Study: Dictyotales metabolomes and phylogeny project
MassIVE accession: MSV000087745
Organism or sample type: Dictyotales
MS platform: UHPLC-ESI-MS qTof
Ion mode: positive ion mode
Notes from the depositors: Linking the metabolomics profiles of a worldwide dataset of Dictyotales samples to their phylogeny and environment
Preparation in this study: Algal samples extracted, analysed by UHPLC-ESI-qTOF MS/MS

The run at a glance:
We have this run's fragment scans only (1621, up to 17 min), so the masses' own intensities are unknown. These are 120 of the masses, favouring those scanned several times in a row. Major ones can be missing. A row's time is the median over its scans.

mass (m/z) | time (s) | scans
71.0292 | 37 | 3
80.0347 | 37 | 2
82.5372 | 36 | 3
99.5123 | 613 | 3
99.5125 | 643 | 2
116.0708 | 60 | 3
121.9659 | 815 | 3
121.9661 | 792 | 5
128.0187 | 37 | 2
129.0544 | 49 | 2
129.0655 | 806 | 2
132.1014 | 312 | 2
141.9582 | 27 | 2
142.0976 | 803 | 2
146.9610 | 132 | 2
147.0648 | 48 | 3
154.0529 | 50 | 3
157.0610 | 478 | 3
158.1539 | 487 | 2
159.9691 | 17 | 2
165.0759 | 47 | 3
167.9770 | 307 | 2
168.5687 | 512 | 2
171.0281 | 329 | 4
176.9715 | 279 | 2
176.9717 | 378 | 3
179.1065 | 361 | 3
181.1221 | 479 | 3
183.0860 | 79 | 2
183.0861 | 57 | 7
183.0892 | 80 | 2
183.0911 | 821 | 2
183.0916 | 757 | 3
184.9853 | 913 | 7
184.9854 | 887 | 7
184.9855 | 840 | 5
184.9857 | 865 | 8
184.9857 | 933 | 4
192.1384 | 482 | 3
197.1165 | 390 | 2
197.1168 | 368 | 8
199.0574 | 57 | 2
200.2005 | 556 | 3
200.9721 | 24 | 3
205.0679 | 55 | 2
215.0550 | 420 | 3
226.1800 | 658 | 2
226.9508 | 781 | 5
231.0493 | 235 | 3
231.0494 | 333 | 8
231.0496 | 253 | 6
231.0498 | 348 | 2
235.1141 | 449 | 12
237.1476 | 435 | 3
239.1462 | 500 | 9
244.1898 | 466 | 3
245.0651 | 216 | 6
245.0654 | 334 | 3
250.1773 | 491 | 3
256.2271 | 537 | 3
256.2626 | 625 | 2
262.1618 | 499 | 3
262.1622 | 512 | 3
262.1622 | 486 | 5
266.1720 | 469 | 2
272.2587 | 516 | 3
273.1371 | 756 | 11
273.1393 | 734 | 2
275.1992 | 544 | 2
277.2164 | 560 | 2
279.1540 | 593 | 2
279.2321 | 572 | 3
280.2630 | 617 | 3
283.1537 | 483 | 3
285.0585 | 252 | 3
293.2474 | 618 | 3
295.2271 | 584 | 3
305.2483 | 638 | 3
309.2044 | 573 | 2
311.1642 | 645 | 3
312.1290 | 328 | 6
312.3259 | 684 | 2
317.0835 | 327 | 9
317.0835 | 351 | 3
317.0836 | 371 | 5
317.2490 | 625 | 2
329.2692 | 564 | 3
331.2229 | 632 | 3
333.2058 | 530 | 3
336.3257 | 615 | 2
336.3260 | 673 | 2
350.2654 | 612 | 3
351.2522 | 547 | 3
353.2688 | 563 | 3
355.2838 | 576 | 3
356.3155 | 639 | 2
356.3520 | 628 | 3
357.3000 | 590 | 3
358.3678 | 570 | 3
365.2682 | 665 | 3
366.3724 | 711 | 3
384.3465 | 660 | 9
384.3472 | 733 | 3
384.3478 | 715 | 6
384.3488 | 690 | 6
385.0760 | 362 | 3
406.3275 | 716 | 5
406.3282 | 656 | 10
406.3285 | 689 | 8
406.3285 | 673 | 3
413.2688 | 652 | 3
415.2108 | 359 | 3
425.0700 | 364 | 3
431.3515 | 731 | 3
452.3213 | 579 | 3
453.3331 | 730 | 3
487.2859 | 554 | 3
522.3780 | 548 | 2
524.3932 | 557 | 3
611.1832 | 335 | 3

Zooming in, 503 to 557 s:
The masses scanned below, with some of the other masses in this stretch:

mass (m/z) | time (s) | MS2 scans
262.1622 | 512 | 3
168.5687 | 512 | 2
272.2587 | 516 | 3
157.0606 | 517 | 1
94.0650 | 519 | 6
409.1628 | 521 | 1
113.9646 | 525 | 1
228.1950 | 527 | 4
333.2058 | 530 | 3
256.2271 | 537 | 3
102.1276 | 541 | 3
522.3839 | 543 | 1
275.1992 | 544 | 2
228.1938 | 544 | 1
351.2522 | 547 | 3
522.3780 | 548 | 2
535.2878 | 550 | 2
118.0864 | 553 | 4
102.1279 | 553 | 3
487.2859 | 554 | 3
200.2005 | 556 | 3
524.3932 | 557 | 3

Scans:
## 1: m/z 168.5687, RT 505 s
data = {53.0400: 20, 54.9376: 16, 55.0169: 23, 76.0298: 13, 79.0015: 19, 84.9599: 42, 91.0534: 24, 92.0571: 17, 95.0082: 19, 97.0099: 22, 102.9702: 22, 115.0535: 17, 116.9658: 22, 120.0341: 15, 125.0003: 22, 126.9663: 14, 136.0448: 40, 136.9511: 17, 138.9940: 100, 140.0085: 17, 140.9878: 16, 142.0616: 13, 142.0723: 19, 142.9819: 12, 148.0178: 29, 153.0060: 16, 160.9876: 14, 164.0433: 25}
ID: No confident formula. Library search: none.

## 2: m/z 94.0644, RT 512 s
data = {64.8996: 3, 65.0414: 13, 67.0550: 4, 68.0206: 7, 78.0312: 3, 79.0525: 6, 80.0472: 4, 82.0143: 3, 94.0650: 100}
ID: The ion is C6H8N+. A better scan would help confirm this.

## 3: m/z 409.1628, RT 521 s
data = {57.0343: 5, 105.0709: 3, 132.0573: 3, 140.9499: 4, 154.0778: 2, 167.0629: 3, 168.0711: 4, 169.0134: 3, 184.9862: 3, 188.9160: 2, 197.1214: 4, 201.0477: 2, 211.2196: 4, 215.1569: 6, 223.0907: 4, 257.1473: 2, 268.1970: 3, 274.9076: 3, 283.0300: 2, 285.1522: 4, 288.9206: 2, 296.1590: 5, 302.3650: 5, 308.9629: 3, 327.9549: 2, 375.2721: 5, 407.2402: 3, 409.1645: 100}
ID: Ion formula probably C22H26NaO6+. A better scan would help confirm this.

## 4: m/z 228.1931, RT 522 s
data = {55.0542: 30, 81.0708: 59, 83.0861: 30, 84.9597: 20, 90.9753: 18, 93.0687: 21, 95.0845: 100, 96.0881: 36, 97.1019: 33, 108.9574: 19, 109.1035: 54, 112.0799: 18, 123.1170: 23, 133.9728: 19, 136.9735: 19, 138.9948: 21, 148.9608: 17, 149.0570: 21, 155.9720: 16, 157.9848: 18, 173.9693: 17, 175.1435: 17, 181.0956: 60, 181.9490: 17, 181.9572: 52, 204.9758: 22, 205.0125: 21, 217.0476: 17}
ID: No confident formula. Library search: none.

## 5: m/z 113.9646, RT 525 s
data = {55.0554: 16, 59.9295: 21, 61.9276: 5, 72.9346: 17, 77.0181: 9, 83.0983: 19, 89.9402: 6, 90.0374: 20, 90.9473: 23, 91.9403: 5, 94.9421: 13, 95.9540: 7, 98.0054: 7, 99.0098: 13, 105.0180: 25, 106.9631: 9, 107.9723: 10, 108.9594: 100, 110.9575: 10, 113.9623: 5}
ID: Reads as inorganic or metal-containing ion. (p = 0.65)

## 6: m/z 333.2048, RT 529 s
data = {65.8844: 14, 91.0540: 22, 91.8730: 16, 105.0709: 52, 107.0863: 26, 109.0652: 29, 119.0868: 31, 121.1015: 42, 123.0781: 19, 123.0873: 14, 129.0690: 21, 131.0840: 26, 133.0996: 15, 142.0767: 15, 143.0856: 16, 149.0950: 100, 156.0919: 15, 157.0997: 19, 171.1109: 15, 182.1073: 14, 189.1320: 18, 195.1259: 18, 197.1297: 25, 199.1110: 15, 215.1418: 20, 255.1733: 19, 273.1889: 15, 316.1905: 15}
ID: The ion is C20H29O4+. A better scan would help confirm this.

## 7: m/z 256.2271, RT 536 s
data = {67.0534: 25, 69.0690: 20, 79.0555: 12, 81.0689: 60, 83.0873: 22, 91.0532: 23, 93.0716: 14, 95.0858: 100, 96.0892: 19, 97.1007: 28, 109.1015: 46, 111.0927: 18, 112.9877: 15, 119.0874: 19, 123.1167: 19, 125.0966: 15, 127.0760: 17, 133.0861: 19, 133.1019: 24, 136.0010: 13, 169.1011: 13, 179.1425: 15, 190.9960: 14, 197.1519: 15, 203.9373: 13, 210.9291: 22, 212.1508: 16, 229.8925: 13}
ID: Ion formula probably C15H30NO2+. (p = 0.83)

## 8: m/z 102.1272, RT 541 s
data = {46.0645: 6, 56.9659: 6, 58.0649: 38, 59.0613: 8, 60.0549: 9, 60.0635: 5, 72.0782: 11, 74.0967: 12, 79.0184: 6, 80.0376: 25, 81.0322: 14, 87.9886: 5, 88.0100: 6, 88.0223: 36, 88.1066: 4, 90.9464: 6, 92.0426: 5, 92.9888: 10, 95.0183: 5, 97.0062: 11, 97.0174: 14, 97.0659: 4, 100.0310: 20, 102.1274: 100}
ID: Precursor loses C2H4 to 74.0967, C4H8 to 46.0645. Ion C6H16N+, likely [M+H]+ of C6H15N; structure open.

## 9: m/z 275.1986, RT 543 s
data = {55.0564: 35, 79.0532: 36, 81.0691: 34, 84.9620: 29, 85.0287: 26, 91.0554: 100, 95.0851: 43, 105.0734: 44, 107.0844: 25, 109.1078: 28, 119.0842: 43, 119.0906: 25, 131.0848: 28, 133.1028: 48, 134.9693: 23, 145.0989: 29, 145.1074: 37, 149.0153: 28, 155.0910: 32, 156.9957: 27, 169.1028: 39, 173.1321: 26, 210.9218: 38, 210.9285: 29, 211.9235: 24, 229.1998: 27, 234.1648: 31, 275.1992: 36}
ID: The ion is C18H27O2+. A better scan would help confirm this. Much of the strong signal is not assigned to this ion.

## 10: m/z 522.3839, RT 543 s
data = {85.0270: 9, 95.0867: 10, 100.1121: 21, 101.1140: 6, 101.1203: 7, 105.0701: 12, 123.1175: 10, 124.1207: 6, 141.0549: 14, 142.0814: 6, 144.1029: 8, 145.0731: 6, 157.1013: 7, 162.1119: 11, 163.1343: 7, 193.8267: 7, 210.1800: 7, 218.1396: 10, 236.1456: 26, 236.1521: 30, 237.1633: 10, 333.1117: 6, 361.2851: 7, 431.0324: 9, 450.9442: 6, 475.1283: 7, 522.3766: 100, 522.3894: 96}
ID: By mass alone: 157.1013 C12H13+, 141.0549 C7H9O3+, 123.1175 C9H15+, 105.0701 C8H9+, 100.1121 C6H14N+. No confident formula. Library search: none.

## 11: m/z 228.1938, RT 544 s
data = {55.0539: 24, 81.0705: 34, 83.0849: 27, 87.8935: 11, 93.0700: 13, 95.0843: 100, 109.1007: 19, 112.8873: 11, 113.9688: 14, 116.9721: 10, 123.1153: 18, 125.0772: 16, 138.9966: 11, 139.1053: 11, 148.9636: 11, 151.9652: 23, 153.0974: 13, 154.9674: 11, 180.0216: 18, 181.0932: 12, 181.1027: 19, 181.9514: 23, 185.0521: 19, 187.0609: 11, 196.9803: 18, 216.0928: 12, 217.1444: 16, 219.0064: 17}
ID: Ion formula probably C13H26NO2+. A better scan would help confirm this. Much of the strong signal is not assigned to this ion.

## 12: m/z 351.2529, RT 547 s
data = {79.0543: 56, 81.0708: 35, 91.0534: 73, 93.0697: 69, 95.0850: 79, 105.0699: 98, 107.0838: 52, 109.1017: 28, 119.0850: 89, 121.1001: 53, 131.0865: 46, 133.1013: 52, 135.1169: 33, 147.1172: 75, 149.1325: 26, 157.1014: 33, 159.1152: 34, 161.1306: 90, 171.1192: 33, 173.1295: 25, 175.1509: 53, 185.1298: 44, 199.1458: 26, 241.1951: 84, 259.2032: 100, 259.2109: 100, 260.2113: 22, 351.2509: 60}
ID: The ion is C21H35O4+. (p = 1.00)

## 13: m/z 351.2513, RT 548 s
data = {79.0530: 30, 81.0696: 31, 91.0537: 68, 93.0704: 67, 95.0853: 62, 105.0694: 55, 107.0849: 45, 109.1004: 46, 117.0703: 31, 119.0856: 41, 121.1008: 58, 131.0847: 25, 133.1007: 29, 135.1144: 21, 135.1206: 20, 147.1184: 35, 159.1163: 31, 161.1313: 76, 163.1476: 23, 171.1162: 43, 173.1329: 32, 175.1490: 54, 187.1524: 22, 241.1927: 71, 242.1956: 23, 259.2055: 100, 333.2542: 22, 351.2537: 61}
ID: Tentatively the lipid MG 18:4 (C21H34O4, [M+H]+). (p = 0.70)

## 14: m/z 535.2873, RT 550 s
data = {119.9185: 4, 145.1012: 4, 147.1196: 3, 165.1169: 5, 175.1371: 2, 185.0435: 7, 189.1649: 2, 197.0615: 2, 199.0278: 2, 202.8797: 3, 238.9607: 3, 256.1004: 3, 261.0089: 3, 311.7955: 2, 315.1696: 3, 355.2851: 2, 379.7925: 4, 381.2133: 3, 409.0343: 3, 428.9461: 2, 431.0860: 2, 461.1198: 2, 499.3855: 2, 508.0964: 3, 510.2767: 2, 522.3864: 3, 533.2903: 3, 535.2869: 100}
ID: Ion formula probably C27H44NaO9+.

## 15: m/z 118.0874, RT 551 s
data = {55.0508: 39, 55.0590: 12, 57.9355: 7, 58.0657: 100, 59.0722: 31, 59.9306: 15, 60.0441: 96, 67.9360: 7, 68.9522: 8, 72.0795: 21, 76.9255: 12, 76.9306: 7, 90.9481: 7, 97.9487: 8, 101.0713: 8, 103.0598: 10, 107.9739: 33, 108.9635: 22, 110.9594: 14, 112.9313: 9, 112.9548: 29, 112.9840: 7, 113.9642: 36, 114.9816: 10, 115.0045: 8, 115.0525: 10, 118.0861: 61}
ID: Precursor loses C2H4O2 to 58.0657. The ion is C5H12NO2+.

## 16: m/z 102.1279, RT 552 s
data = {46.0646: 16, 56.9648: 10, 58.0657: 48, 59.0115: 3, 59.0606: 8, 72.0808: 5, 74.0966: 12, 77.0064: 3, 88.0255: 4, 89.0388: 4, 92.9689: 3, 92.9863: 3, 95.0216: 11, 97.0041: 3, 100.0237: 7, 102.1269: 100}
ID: Precursor loses C2H4 to 74.0966, C4H8 to 46.0646. Tentatively Triethylamine, CCN(CC)CC (C6H15N, [M+H]+). A better scan would help confirm this. (p = 0.63).
Structure candidates for C6H15N [M+H]+, most likely first:
Triethylamine, CCN(CC)CC: 0.63
none of these: 0.37

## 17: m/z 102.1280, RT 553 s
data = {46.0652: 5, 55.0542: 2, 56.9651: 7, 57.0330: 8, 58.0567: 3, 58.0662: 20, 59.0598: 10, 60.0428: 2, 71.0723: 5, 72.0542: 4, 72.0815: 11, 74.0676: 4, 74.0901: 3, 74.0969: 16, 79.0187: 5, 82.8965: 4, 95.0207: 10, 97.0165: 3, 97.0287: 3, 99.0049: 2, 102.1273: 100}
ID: Precursor loses C2H4 to 74.0969, C4H8 to 46.0652. The ion is C6H16N+. A better scan would help confirm this.

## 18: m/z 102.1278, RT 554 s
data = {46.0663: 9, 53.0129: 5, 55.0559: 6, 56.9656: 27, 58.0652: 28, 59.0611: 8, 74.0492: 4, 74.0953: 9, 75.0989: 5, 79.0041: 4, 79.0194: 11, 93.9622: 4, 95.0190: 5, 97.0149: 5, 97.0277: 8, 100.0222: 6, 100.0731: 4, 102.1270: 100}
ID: Precursor loses C4H8 to 46.0663. The ion is C6H16N+. A better scan would help confirm this.

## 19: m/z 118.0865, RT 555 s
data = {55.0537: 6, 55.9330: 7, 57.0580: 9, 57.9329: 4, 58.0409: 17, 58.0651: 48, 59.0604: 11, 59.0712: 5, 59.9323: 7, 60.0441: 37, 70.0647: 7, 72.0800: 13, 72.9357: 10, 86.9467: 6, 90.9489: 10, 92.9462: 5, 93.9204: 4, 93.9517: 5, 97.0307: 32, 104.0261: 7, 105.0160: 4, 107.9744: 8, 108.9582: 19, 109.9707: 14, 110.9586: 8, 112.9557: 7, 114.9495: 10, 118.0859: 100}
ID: Precursor loses C2H4O2 to 58.0651. Ion formula probably C5H12NO2+.

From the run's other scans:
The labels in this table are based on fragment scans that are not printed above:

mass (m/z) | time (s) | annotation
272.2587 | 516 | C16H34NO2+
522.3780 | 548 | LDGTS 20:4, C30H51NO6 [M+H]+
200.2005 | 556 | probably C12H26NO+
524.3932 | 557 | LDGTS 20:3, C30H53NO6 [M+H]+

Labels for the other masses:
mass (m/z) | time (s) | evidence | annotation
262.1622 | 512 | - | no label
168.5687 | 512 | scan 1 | no label
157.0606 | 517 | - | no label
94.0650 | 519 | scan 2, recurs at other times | probably C6H8N+ (perhaps background, or a peak's tail)
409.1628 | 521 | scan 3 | tentatively C22H26NaO6+
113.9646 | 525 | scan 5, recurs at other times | probably an inorganic or metal-containing ion (perhaps background, or a peak's tail)
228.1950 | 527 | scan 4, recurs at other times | no label (perhaps background, or a peak's tail)
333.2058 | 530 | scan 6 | probably C20H29O4+
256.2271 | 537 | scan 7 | tentatively C15H30NO2+
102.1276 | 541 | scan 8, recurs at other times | probably C6H15N [M+H]+ (perhaps background, or a peak's tail)
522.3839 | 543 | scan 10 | no label
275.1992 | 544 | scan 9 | probably C18H27O2+ (the spectrum may be mixed)
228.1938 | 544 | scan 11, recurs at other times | tentatively C13H26NO2+ (the spectrum may be mixed) (perhaps background, or a peak's tail)
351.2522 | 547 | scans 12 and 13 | tentatively MG 18:4, C21H34O4 [M+H]+
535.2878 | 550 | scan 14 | tentatively C27H44NaO9+
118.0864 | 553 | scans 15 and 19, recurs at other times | probably C5H12NO2+ (perhaps background, or a peak's tail)
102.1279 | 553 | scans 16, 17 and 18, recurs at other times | tentatively Triethylamine, C6H15N [M+H]+, usually a lab contaminant (perhaps background, or a peak's tail)
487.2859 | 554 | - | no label